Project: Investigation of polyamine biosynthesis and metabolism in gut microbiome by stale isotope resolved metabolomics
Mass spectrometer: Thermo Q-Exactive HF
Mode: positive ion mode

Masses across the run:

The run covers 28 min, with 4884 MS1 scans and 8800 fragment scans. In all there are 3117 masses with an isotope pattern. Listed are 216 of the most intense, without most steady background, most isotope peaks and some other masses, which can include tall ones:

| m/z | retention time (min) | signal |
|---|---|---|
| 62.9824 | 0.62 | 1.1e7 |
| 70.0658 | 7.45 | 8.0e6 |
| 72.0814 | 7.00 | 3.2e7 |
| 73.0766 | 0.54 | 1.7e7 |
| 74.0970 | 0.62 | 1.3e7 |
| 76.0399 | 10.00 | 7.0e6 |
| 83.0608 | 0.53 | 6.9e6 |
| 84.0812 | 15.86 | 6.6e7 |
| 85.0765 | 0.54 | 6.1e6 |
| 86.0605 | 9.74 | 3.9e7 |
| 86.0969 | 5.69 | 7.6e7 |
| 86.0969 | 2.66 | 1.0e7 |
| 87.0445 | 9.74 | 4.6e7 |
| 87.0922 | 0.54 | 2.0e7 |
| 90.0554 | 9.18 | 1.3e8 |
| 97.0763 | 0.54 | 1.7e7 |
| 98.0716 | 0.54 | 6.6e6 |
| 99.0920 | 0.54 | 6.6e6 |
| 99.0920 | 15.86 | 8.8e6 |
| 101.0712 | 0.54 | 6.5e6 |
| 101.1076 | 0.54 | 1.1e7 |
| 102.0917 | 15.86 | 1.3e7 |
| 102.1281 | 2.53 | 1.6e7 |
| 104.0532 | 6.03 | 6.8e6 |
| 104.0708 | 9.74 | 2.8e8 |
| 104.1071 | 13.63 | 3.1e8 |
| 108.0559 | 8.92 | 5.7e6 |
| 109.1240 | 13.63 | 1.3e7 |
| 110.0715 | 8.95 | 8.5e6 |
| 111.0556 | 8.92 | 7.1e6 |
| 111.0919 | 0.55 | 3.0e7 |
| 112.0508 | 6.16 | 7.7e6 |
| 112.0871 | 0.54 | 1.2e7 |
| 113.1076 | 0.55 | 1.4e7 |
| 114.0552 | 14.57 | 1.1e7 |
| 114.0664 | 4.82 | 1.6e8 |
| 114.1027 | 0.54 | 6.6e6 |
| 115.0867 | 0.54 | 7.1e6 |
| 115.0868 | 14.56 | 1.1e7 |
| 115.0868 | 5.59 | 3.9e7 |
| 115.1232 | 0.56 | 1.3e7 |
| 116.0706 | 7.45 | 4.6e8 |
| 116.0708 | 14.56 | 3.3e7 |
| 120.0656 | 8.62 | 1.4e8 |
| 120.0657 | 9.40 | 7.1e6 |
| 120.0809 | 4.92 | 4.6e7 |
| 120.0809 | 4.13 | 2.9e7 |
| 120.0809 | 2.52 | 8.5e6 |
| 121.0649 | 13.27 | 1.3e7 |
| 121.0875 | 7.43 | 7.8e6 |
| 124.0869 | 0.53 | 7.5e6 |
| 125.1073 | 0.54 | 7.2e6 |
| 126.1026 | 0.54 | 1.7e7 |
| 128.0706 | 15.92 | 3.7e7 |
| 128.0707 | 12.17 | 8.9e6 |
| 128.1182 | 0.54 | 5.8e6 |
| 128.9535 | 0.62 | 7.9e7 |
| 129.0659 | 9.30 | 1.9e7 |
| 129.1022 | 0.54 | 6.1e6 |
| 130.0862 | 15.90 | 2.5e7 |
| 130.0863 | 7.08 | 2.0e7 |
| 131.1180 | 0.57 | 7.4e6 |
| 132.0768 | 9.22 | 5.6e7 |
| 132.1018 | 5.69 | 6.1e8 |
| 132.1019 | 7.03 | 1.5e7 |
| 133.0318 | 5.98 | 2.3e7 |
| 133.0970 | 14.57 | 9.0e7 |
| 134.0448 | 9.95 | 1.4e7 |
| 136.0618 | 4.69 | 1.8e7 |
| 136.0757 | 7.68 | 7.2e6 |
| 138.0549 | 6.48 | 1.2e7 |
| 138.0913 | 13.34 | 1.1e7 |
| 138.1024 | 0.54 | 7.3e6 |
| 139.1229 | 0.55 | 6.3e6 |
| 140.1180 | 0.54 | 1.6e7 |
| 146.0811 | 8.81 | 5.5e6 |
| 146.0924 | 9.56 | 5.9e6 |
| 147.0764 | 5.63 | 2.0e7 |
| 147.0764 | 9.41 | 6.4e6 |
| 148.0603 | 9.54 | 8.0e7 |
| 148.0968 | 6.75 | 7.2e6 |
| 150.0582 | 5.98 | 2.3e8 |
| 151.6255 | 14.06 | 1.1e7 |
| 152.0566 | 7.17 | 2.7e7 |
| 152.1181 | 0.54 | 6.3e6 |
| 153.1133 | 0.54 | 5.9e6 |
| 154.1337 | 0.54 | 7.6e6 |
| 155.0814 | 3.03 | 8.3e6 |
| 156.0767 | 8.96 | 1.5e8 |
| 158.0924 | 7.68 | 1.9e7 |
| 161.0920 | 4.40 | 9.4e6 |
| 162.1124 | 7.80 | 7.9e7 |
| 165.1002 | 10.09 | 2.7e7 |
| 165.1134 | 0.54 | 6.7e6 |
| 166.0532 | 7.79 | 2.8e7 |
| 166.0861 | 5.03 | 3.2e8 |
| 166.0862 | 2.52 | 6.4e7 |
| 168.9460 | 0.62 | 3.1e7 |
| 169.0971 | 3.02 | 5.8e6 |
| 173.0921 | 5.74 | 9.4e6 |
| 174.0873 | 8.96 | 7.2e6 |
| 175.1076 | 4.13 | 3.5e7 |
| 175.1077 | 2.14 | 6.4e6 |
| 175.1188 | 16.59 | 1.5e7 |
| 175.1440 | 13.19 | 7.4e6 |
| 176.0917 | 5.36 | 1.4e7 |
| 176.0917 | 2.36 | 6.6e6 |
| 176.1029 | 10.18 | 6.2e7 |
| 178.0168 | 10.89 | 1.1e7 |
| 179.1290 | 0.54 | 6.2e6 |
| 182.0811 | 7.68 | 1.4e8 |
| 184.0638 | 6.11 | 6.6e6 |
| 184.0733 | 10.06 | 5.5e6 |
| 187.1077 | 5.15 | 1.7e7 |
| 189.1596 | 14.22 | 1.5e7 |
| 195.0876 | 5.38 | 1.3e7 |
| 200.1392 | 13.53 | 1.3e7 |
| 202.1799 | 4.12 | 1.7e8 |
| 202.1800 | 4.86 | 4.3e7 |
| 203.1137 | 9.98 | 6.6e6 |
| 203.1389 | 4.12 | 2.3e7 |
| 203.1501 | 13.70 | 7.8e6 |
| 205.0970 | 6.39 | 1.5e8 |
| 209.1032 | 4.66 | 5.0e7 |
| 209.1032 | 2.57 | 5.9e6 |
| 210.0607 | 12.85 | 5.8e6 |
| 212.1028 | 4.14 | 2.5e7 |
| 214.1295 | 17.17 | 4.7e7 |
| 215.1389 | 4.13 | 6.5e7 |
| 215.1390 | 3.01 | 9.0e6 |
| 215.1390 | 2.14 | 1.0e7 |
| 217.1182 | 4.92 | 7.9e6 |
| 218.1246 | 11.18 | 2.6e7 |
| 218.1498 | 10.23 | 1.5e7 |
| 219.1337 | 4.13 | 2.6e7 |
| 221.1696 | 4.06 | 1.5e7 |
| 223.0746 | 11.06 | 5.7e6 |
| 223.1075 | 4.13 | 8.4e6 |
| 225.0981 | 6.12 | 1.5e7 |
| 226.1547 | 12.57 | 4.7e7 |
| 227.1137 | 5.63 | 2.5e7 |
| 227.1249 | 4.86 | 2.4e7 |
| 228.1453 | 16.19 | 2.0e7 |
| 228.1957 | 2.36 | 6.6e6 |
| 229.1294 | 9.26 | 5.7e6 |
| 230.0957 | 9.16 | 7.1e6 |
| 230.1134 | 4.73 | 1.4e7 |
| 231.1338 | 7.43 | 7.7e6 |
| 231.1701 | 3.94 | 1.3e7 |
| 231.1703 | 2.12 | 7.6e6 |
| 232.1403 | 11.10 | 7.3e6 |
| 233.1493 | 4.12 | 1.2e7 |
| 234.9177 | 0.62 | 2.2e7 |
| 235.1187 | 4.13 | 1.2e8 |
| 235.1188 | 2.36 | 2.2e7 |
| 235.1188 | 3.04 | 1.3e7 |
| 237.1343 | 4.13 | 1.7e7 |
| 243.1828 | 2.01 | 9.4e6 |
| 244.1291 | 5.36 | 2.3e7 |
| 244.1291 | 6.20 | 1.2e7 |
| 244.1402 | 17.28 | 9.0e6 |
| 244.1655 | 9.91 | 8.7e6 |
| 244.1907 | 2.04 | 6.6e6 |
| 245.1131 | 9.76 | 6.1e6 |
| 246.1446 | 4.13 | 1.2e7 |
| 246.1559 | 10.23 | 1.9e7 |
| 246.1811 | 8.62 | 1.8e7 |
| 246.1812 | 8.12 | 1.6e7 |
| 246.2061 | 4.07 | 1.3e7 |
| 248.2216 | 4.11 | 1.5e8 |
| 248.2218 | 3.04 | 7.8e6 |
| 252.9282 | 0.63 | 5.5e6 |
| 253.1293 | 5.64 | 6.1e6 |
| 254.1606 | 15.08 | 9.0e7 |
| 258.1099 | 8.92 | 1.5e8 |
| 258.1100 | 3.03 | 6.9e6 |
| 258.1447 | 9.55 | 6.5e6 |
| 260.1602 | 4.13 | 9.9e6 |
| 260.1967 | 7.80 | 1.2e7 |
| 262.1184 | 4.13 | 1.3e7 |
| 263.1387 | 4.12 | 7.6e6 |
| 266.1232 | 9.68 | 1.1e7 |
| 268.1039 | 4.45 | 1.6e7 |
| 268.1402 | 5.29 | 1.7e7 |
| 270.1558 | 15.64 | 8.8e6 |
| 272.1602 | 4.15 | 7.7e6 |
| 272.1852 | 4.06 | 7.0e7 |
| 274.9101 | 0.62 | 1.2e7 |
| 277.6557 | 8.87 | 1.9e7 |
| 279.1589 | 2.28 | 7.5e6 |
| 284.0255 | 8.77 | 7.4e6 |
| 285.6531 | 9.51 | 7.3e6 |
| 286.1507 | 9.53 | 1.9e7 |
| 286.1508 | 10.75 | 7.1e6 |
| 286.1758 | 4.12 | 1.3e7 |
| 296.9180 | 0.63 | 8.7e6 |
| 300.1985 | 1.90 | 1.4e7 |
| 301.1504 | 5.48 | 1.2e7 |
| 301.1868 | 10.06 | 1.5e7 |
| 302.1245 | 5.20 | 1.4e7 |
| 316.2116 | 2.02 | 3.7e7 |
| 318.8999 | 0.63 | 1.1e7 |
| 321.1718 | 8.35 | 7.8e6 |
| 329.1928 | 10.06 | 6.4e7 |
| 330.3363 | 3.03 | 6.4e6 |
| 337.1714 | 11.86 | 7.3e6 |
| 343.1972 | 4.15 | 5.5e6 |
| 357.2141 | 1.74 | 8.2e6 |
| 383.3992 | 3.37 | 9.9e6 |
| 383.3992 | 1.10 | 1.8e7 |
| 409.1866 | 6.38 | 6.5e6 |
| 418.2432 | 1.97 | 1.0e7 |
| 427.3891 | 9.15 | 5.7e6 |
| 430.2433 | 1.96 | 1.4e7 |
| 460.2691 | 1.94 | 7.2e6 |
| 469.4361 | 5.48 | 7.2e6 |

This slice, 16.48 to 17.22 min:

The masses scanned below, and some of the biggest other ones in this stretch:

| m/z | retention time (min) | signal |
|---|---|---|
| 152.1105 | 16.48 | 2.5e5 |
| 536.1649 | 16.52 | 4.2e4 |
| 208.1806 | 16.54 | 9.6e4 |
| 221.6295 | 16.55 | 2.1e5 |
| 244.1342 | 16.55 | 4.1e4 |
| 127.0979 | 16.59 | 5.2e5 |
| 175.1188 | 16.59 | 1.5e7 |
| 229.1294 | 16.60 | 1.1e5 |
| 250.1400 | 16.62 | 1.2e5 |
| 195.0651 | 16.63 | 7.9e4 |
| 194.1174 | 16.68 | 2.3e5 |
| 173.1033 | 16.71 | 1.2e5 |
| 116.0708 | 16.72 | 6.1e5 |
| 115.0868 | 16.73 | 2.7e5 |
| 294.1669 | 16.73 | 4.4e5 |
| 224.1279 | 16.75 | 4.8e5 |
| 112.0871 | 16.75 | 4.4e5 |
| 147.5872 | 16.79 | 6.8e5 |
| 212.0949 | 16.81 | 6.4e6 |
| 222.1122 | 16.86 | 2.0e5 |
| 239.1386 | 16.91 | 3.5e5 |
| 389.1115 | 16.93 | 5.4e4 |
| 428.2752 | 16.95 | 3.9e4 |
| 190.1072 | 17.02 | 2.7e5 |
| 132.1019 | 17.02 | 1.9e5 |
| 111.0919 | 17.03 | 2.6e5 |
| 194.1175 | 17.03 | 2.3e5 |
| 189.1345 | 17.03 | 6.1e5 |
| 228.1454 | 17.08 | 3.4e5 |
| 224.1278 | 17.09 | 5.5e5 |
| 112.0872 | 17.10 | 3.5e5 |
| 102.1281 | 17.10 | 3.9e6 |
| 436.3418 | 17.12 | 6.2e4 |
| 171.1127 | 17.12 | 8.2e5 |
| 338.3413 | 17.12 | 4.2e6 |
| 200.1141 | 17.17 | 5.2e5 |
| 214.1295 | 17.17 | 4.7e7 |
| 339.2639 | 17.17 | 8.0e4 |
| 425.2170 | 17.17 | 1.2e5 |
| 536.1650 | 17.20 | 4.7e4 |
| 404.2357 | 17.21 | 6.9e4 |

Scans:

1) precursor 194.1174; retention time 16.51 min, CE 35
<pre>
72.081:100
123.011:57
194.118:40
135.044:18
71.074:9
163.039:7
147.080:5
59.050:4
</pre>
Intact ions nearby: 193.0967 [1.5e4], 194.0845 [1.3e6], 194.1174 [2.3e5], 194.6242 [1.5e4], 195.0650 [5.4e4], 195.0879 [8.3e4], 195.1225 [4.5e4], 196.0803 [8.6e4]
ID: Ion formula C11H16NO2+; adduct and structure open. Confidence 1.00.
Annotated peaks:
  59.050 C3H7O+
  72.081 C4H10N+
  135.044 C8H7O2+ (loss of C3H9N)
  147.080 C10H11O+ (loss of CH5NO)
  194.118 C11H16NO2+ precursor

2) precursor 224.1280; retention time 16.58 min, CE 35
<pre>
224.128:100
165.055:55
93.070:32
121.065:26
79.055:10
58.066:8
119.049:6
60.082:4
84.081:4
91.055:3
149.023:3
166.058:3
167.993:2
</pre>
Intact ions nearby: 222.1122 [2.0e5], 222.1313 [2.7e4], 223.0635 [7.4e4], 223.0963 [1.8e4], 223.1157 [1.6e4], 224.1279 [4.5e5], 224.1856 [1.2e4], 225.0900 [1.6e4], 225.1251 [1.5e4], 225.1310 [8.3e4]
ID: Ion formula C12H18NO3+; adduct and structure open. Confidence 1.00.
Possible structures for C12H18NO3 [M]+ (probability):
  tyrosine betaine, C[N+](C)(C)C(Cc1ccc(O)cc1)C(=O)O, p=0.10
  C[N+](C)(C)CC(OC(=O)O)c1ccccc1 (in silico), p=0.05
  other, p=0.85
Annotated peaks:
  58.066 C3H8N+
  60.082 C3H10N+
  79.055 C6H7+
  84.081 C5H10N+
  91.055 C7H7+
  93.070 C7H9+
  119.049 C8H7O+
  121.065 C8H9O+
  165.055 C9H9O3+ (loss of C3H9N)
  224.128 C12H18NO3+ precursor

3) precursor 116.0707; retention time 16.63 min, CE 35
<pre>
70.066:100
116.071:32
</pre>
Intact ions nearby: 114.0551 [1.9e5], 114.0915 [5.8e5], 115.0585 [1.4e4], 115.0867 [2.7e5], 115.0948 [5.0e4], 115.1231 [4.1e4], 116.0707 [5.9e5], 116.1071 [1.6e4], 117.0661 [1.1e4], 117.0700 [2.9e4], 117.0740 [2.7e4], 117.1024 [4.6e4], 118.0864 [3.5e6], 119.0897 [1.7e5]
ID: Ion formula C5H10NO2+; adduct and structure open. Possibly formed in the source. Confidence 1.00.
Annotated peaks:
  70.066 C4H8N+ (loss of CH2O2)
  116.071 C5H10NO2+ precursor

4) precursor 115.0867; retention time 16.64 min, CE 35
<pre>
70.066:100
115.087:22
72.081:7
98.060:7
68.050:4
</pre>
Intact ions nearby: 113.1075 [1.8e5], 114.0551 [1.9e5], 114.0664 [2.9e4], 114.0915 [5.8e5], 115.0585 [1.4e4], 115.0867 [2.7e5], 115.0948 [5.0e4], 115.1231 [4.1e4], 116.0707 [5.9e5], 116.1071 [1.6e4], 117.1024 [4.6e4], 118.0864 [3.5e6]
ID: Ion C5H11N2O+, likely [M+H]+ of C5H10N2O; structure open. Confidence 0.87. Class: Carboxylic acids and derivatives.
Possible structures (probability):
  3-aminopiperidin-2-one, NC1CCCNC1=O as [M+H]+, p=0.20
  prolinamide, NC(=O)C1CCCN1 as [M+H]+, p=0.06
  Ornithine, NCCCC(N)C(=O)O as [M+H-H2O]+, p=0.05
  other, p=0.69
Annotated peaks:
  68.050 C4H6N+ (loss of CH5NO)
  70.066 C4H8N+ (loss of CH3NO)
  72.081 C4H10N+ (loss of HNCO)
  98.060 C5H8NO+ (loss of NH3)
  115.087 C5H11N2O+ precursor

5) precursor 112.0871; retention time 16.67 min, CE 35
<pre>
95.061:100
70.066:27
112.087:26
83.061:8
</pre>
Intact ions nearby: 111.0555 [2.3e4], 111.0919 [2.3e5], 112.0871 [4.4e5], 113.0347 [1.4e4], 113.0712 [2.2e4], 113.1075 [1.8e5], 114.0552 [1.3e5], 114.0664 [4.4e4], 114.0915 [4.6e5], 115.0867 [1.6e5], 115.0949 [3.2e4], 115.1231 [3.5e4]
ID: Ion C5H10N3+, likely [M+H]+ of C5H9N3; structure open. Confidence 0.99.
Possible structures for C5H9N3 [M+H]+ (probability):
  Histamine, NCCc1c[nH]cn1, p=0.43
  other, p=0.57
Annotated peaks:
  70.066 C4H8N+ (loss of CH2N2)
  83.061 C4H7N2+ (loss of CH3N)
  95.061 C5H7N2+ (loss of NH3)
  112.087 C5H10N3+ precursor

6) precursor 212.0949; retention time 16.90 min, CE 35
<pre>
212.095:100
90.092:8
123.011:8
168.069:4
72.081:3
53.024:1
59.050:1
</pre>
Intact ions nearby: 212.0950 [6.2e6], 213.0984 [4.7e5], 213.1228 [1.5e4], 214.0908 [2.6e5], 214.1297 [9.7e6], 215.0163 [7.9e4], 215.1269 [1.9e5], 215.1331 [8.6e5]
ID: Ion formula C7H18NO4S+; adduct and structure open. Confidence 1.00.
Annotated peaks:
  59.050 C3H7O+
  72.081 C4H10N+
  90.092 C4H12NO+
  123.011 C3H7O3S+ (loss of C4H11NO)
  168.069 C5H14NO3S+ (loss of C2H4O)
  212.095 C7H18NO4S+ precursor

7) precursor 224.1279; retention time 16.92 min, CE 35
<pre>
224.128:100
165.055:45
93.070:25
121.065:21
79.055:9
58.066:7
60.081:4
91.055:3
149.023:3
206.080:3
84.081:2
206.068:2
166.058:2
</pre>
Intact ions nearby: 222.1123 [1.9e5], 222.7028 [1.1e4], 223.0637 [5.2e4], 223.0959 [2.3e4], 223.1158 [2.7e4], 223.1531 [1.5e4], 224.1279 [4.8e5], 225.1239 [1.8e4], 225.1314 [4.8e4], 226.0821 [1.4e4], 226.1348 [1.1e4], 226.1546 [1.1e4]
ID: Ion formula C12H18NO3+; adduct and structure open. Confidence 1.00.
Possible structures for C12H18NO3 [M]+ (probability):
  tyrosine betaine, C[N+](C)(C)C(Cc1ccc(O)cc1)C(=O)O, p=0.10
  C[N+](C)(C)CC(OC(=O)O)c1ccccc1 (in silico), p=0.05
  other, p=0.85
Annotated peaks:
  58.066 C3H8N+
  60.081 C3H10N+
  79.055 C6H7+
  84.081 C5H10N+
  91.055 C7H7+
  93.070 C7H9+
  121.065 C8H9O+
  165.055 C9H9O3+ (loss of C3H9N)
  224.128 C12H18NO3+ precursor

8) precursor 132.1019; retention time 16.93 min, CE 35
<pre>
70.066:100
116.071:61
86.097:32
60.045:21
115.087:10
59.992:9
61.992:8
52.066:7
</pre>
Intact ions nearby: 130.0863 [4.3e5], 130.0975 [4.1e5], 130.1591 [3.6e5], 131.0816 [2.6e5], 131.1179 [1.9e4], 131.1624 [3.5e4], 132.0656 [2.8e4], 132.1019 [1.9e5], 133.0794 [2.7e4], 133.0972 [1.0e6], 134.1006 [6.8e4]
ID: Ion C6H14NO2+, likely [M+H]+ of C6H13NO2; structure open. Confidence 0.93.
Annotated peaks:
  60.045 C2H6NO+ (loss of C4H8O)
  70.066 C4H8N+ (loss of C2H6O2)
  86.097 C5H12N+ (loss of CH2O2)
  116.071 C5H10NO2+ (loss of CH4)

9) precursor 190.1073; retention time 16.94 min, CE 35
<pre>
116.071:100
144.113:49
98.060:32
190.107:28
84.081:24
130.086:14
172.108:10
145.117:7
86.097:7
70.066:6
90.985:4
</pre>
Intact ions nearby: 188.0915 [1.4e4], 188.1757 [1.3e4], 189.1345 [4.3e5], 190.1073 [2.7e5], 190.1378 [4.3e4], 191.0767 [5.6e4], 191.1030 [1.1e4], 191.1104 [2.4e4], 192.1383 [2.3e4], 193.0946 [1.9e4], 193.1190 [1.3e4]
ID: Ion formula C8H16NO4+; adduct and structure open. Confidence 1.00.
Annotated peaks:
  70.066 C4H8N+
  84.081 C5H10N+
  86.097 C5H12N+
  98.060 C5H8NO+ (loss of C3H8O3)
  116.071 C5H10NO2+ (loss of C3H6O2)
  130.086 C6H12NO2+ (loss of C2H4O2)
  190.107 C8H16NO4+ precursor

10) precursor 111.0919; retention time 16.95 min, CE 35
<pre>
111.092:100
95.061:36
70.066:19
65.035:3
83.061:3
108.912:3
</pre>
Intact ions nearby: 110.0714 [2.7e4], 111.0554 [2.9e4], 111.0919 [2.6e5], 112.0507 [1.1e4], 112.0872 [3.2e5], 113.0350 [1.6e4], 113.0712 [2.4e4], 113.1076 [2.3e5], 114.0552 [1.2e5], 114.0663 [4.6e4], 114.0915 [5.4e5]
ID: Ion formula C6H11N2+; adduct and structure open. Confidence 0.99.
Annotated peaks:
  70.066 C4H8N+ (loss of C2H3N)
  83.061 C4H7N2+ (loss of C2H4)
  95.061 C5H7N2+ (loss of CH4)
  111.092 C6H11N2+ precursor

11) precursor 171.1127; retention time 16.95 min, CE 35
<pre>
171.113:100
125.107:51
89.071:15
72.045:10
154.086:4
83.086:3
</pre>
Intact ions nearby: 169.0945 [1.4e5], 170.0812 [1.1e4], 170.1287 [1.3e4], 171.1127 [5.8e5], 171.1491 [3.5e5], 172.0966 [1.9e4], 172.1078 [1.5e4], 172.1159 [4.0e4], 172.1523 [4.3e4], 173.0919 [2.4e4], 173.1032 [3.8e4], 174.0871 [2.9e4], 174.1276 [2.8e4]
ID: Ion formula C8H15N2O2+; adduct and structure open. Confidence 0.99.
Annotated peaks:
  72.045 C3H6NO+ (loss of C5H9NO)
  83.086 C6H11+ (loss of C2H4N2O2)
  89.071 C3H9N2O+ (loss of C5H6O)
  125.107 C7H13N2+ (loss of CH2O2)
  154.086 C8H12NO2+ (loss of NH3)
  171.113 C8H15N2O2+ precursor

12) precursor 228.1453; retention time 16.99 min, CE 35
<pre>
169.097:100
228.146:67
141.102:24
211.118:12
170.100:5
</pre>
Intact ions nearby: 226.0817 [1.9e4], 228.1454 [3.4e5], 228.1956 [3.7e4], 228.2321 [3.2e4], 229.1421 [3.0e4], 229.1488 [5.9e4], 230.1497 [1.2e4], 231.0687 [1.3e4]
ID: Ion C9H18N5O2+, likely [M+H]+ of C9H17N5O2; structure open. Confidence 0.98.
Possible structures for C9H17N5O2 [M+H]+ (probability):
  CC1NC(=O)C(CCCNC(=N)N)NC1=O (in silico), p=0.15
  CCN1C(=O)NC(=O)C1CCCN=C(N)N, p=0.03
  other, p=0.82
Annotated peaks:
  141.102 C7H13N2O+ (loss of C2H5N3O)
  169.097 C8H13N2O2+ (loss of CH5N3)
  228.146 C9H18N5O2+ precursor

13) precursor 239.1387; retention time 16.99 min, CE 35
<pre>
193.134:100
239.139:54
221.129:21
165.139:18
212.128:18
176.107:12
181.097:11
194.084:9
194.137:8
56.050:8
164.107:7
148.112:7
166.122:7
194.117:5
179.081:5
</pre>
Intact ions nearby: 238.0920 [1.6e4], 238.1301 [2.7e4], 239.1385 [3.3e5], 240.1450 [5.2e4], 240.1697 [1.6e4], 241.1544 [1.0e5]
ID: Ion formula C12H19N2O3+; adduct and structure open. Confidence 0.98.
Possible structures for C12H18N2O3 [M+H]+ (probability):
  O=C(O)C1C2CNCC(C2)C2CCCC(=O)N21, p=0.04
  2-amino-6-(2-formyl-5-methylpyrrol-1-yl)hexanoic acid, Cc1ccc(C=O)n1CCCCC(N)C(=O)O (in silico), p=0.04
  O=C(O)C1CC2(CN1)CC1(CCCC1)NC2=O, p=0.03
  other, p=0.89
Annotated peaks:
  56.050 C3H6N+
  148.112 C10H14N+ (loss of C2H5NO3)
  164.107 C10H14NO+ (loss of C2H5NO2)
  165.139 C10H17N2+ (loss of C2H2O3)
  166.122 C10H16NO+ (loss of C2H3NO2)
  176.107 C11H14NO+ (loss of CH5NO2)
  179.081 C9H11N2O2+ (loss of C3H8O)
  181.097 C9H13N2O2+ (loss of C3H6O)
  193.134 C11H17N2O+ (loss of CH2O2)
  194.117 C11H16NO2+ (loss of CH3NO)
  212.128 C11H18NO3+ (loss of HCN)
  221.129 C12H17N2O2+ (loss of H2O)
  239.139 C12H19N2O3+ precursor

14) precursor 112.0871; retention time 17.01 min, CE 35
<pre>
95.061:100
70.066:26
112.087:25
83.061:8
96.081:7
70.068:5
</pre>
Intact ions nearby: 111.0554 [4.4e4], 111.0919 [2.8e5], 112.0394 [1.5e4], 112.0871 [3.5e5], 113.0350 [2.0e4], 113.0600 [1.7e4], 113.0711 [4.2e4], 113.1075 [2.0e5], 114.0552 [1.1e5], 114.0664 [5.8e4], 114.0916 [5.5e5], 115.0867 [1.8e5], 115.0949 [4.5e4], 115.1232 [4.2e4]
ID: Ion C5H10N3+, likely [M+H]+ of C5H9N3; structure open. Confidence 0.99.
Possible structures for C5H9N3 [M+H]+ (probability):
  Histamine, NCCc1c[nH]cn1, p=0.43
  other, p=0.57
Annotated peaks:
  70.066 C4H8N+ (loss of CH2N2)
  83.061 C4H7N2+ (loss of CH3N)
  95.061 C5H7N2+ (loss of NH3)
  112.087 C5H10N3+ precursor

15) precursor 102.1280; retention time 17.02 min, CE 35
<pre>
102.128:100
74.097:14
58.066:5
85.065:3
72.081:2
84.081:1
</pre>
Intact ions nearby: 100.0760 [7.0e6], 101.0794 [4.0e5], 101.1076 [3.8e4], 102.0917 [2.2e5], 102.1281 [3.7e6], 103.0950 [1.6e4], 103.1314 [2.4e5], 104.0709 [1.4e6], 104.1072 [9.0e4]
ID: Ion C6H16N+, likely [M+H]+ of C6H15N; structure open. Confidence 0.91. Class: Organonitrogen compounds.
Possible structures for C6H15N [M+H]+ (probability):
  Triethylamine, CCN(CC)CC, p=0.45
  other, p=0.55
Annotated peaks:
  58.066 C3H8N+ (loss of C3H8)
  72.081 C4H10N+ (loss of C2H6)
  74.097 C4H12N+ (loss of C2H4)
  102.128 C6H16N+ precursor

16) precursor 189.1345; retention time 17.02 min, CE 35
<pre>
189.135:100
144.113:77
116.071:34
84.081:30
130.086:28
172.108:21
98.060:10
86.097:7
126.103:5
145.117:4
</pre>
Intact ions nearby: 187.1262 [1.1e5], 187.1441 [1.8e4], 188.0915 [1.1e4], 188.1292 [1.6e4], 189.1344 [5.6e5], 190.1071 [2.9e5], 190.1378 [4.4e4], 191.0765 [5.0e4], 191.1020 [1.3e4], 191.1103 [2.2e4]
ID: Ion C7H17N4O2+, likely [M+H]+ of C7H16N4O2; structure open. Confidence 0.96.
Possible structures for C7H16N4O2 [M+H]+ (probability):
  Homoarginine, N=C(N)NCCCCC(N)C(=O)O, p=0.19
  3-methyl arginine, CC(CCN=C(N)N)C(N)C(=O)O, p=0.05
  5-(diaminomethylideneamino)-2-(methylamino)pentanoic acid, CNC(CCCN=C(N)N)C(=O)O, p=0.04
  other, p=0.72
Annotated peaks:
  84.081 C5H10N+
  86.097 C5H12N+
  98.060 C5H8NO+ (loss of C2H9N3O)
  116.071 C5H10NO2+ (loss of C2H7N3)
  126.103 C6H12N3+ (loss of CH5NO2)
  130.086 C6H12NO2+ (loss of CH5N3)
  144.113 C6H14N3O+ (loss of CH3NO)
  172.108 C7H14N3O2+ (loss of NH3)
  189.135 C7H17N4O2+ precursor

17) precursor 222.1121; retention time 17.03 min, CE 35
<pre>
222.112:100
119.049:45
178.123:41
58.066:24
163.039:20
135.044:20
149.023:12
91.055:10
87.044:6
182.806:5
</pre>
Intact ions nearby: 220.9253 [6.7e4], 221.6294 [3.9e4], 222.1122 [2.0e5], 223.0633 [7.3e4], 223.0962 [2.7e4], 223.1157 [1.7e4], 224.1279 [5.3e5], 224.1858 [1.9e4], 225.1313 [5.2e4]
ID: Ion formula C12H16NO3+; adduct and structure open. Confidence 1.00.
Possible structures for C12H16NO3 [M]+ (probability):
  C[N+](C)(C)CC(=O)c1ccc(C(=O)O)cc1 (in silico), p=0.09
  C[N+](C)(C)C(C(=O)O)C(=O)c1ccccc1 (in silico), p=0.07
  other, p=0.84
Annotated peaks:
  58.066 C3H8N+
  87.044 C4H7O2+
  91.055 C7H7+
  119.049 C8H7O+
  135.044 C8H7O2+ (loss of C4H9NO)
  149.023 C8H5O3+ (loss of C4H11N)
  163.039 C9H7O3+ (loss of C3H9N)
  178.123 C11H16NO+ (loss of CO2)
  222.112 C12H16NO3+ precursor

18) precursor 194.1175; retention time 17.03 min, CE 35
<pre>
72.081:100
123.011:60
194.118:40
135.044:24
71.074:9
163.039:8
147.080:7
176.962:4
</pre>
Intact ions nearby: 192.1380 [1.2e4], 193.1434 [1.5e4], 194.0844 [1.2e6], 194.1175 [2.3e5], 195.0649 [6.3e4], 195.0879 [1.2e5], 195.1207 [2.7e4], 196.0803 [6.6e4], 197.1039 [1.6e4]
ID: Ion formula C11H16NO2+; adduct and structure open. Confidence 1.00.
Annotated peaks:
  72.081 C4H10N+
  135.044 C8H7O2+ (loss of C3H9N)
  147.080 C10H11O+ (loss of CH5NO)
  194.118 C11H16NO2+ precursor

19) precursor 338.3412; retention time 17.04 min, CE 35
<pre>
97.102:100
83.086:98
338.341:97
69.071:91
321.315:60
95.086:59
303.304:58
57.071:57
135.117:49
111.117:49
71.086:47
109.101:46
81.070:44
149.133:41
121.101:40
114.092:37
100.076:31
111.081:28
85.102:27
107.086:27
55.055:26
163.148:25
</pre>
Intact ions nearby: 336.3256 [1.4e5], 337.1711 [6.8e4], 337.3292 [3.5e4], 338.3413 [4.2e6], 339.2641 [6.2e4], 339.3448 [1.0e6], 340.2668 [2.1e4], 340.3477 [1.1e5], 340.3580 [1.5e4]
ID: Ion formula C22H44NO+; adduct and structure open. Confidence 1.00.
Annotated peaks:
  55.055 C4H7+
  57.071 C4H9+
  69.071 C5H9+
  71.086 C5H11+
  81.070 C6H9+
  83.086 C6H11+
  85.102 C6H13+
  95.086 C7H11+
  97.102 C7H13+
  100.076 C5H10NO+
  107.086 C8H11+
  109.101 C8H13+
  111.081 C7H11O+
  111.117 C8H15+
  114.092 C6H12NO+
  121.101 C9H13+
  135.117 C10H15+
  149.133 C11H17+
  163.148 C12H19+
  303.304 C22H39+ (loss of H2O + NH3)
  321.315 C22H41O+ (loss of NH3)
  338.341 C22H44NO+ precursor

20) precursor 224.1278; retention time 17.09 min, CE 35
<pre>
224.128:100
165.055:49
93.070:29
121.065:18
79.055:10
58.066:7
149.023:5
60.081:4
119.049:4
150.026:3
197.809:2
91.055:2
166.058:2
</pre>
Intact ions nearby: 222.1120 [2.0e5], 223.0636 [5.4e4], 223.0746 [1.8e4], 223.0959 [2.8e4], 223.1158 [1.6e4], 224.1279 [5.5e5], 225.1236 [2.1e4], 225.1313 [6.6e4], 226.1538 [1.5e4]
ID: Ion formula C12H18NO3+; adduct and structure open. Confidence 1.00.
Possible structures for C12H18NO3 [M]+ (probability):
  tyrosine betaine, C[N+](C)(C)C(Cc1ccc(O)cc1)C(=O)O, p=0.10
  C[N+](C)(C)CC(OC(=O)O)c1ccccc1 (in silico), p=0.05
  other, p=0.85
Annotated peaks:
  58.066 C3H8N+
  60.081 C3H10N+
  79.055 C6H7+
  91.055 C7H7+
  93.070 C7H9+
  119.049 C8H7O+
  121.065 C8H9O+
  165.055 C9H9O3+ (loss of C3H9N)
  224.128 C12H18NO3+ precursor

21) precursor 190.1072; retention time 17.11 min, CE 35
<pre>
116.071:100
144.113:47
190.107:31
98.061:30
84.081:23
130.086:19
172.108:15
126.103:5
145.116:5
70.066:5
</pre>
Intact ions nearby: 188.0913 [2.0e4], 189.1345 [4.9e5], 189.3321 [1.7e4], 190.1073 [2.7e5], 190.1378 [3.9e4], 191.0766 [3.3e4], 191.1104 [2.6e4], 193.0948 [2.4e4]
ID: Ion formula C8H16NO4+; adduct and structure open. Confidence 1.00. Class: Carboxylic acids and derivatives.
Annotated peaks:
  70.066 C4H8N+
  84.081 C5H10N+
  98.061 C5H8NO+ (loss of C3H8O3)
  116.071 C5H10NO2+ (loss of C3H6O2)
  130.086 C6H12NO2+ (loss of C2H4O2)
  190.107 C8H16NO4+ precursor

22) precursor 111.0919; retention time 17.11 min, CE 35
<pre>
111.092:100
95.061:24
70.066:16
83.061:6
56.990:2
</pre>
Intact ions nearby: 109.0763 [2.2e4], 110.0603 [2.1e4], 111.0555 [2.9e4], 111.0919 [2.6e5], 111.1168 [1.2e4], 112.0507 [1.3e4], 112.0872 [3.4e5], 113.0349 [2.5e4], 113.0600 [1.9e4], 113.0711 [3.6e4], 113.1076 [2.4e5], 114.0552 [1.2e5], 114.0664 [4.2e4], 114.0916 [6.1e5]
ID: Ion formula C6H11N2+; adduct and structure open. Confidence 0.99.
Annotated peaks:
  70.066 C4H8N+ (loss of C2H3N)
  83.061 C4H7N2+ (loss of C2H4)
  95.061 C5H7N2+ (loss of CH4)
  111.092 C6H11N2+ precursor

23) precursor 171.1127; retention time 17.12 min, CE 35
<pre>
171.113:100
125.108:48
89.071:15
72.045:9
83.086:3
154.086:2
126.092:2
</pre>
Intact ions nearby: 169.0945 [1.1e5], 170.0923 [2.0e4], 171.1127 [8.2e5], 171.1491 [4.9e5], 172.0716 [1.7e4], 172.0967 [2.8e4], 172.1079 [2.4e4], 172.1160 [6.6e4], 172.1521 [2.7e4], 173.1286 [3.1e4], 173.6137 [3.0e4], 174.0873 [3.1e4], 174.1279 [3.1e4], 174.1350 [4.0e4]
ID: Ion formula C8H15N2O2+; adduct and structure open. Confidence 0.99.
Annotated peaks:
  72.045 C3H6NO+ (loss of C5H9NO)
  83.086 C6H11+ (loss of C2H4N2O2)
  89.071 C3H9N2O+ (loss of C5H6O)
  125.108 C7H13N2+ (loss of CH2O2)
  126.092 C7H12NO+ (loss of CH3NO)
  154.086 C8H12NO2+ (loss of NH3)
  171.113 C8H15N2O2+ precursor

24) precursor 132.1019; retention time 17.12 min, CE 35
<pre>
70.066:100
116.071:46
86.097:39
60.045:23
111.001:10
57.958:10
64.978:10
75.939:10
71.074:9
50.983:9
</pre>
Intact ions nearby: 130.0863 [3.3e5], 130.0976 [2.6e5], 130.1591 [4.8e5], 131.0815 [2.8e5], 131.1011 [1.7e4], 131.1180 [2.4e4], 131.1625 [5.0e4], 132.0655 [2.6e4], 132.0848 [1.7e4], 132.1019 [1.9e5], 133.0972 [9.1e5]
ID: Ion C6H14NO2+, likely [M+H]+ of C6H13NO2; structure open. Confidence 0.96.
Possible structures for C6H13NO2 [M+H]+ (probability):
  Leucine, CC(C)CC(N)C(=O)O, p=0.17
  Isoleucine, CCC(C)C(N)C(=O)O, p=0.05
  other, p=0.78
Annotated peaks:
  60.045 C2H6NO+ (loss of C4H8O)
  70.066 C4H8N+ (loss of C2H6O2)
  86.097 C5H12N+ (loss of CH2O2)
  116.071 C5H10NO2+ (loss of CH4)

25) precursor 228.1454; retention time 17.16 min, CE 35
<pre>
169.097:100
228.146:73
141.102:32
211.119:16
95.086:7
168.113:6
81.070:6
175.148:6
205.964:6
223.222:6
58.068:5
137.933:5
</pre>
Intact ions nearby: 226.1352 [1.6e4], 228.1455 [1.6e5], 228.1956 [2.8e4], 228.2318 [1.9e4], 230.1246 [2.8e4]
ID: Ion C9H18N5O2+, likely [M+H]+ of C9H17N5O2; structure open. Confidence 0.96.
Possible structures for C9H17N5O2 [M+H]+ (probability):
  CC1NC(=O)C(CCCNC(=N)N)NC1=O (in silico), p=0.15
  CCN1C(=O)NC(=O)C1CCCN=C(N)N, p=0.03
  other, p=0.82
Annotated peaks:
  81.070 C6H9+
  141.102 C7H13N2O+ (loss of C2H5N3O)
  168.113 C8H14N3O+ (loss of CH4N2O)
  169.097 C8H13N2O2+ (loss of CH5N3)
  211.119 C9H15N4O2+ (loss of NH3)
  228.146 C9H18N5O2+ precursor

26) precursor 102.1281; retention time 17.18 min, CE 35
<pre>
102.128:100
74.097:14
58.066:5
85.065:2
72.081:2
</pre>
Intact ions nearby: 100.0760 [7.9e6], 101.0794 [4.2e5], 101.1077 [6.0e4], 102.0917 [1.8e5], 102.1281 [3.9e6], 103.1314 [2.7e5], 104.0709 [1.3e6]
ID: Ion C6H16N+, likely [M+H]+ of C6H15N; structure open. Confidence 0.92. Class: Organonitrogen compounds.
Possible structures for C6H15N [M+H]+ (probability):
  Triethylamine, CCN(CC)CC, p=0.45
  other, p=0.55
Annotated peaks:
  58.066 C3H8N+ (loss of C3H8)
  72.081 C4H10N+ (loss of C2H6)
  74.097 C4H12N+ (loss of C2H4)
  102.128 C6H16N+ precursor

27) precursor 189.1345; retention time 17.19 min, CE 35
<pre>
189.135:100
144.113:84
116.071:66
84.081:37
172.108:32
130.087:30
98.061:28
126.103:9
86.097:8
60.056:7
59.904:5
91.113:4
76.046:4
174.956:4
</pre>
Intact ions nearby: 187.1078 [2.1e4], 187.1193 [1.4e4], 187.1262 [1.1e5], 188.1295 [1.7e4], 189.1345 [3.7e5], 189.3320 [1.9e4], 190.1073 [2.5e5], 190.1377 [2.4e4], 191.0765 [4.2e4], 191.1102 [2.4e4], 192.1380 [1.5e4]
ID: Ion C7H17N4O2+, likely [M+H]+ of C7H16N4O2; structure open. Confidence 0.96. Class: Carboxylic acids and derivatives.
Possible structures for C7H16N4O2 [M+H]+ (probability):
  Homoarginine, N=C(N)NCCCCC(N)C(=O)O, p=0.19
  3-methyl arginine, CC(CCN=C(N)N)C(N)C(=O)O, p=0.05
  5-(diaminomethylideneamino)-2-(methylamino)pentanoic acid, CNC(CCCN=C(N)N)C(=O)O, p=0.04
  other, p=0.72
Annotated peaks:
  84.081 C5H10N+
  86.097 C5H12N+
  98.061 C5H8NO+ (loss of C2H9N3O)
  116.071 C5H10NO2+ (loss of C2H7N3)
  126.103 C6H12N3+ (loss of CH5NO2)
  130.087 C6H12NO2+ (loss of CH5N3)
  144.113 C6H14N3O+ (loss of CH3NO)
  172.108 C7H14N3O2+ (loss of NH3)
  189.135 C7H17N4O2+ precursor

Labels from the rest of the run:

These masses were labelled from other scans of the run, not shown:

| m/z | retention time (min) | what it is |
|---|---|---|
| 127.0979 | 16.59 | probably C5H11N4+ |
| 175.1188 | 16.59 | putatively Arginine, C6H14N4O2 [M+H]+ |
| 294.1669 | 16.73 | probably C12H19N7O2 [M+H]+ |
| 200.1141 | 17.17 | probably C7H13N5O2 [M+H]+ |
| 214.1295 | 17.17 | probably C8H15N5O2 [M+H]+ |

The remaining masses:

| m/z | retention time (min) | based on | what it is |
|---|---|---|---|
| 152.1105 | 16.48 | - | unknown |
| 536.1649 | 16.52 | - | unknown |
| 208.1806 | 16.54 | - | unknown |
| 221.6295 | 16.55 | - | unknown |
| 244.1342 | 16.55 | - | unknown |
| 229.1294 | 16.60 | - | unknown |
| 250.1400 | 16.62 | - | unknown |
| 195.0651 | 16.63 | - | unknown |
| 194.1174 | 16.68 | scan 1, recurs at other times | C11H16NO2+ (perhaps background, or a peak's tail) |
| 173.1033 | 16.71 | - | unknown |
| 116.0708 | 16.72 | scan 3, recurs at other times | C5H10NO2+ (perhaps background, or a peak's tail) |
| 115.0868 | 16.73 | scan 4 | probably C5H10N2O [M+H]+ |
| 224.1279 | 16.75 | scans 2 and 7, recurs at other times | C12H18NO3+ (perhaps background, or a peak's tail) |
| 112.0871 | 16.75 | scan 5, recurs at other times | probably C5H9N3 [M+H]+ (perhaps background, or a peak's tail) |
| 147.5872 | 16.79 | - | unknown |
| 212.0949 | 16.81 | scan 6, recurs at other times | C7H18NO4S+ (perhaps background, or a peak's tail) |
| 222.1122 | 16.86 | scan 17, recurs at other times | C12H16NO3+ (perhaps background, or a peak's tail) |
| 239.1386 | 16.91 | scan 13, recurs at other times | C12H19N2O3+ (perhaps background, or a peak's tail) |
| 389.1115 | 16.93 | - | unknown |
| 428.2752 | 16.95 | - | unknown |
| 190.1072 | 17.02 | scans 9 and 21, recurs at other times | C8H16NO4+ (perhaps background, or a peak's tail) |
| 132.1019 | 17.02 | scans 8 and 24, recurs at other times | probably C6H13NO2 [M+H]+ (perhaps background, or a peak's tail) |
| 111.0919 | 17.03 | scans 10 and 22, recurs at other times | C6H11N2+ (perhaps background, or a peak's tail) |
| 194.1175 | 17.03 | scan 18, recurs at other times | C11H16NO2+ (perhaps background, or a peak's tail) |
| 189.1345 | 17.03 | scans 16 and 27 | probably C7H16N4O2 [M+H]+ |
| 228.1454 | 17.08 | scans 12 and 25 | probably C9H17N5O2 [M+H]+ |
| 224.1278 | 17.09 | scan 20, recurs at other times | C12H18NO3+ (perhaps background, or a peak's tail) |
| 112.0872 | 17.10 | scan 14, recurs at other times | probably C5H9N3 [M+H]+ (perhaps background, or a peak's tail) |
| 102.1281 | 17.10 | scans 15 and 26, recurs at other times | probably C6H15N [M+H]+ (perhaps background, or a peak's tail) |
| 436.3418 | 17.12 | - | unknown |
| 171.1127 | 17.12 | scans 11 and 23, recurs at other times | C8H15N2O2+ (perhaps background, or a peak's tail) |
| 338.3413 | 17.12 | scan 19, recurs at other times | C22H44NO+ (perhaps background, or a peak's tail) |
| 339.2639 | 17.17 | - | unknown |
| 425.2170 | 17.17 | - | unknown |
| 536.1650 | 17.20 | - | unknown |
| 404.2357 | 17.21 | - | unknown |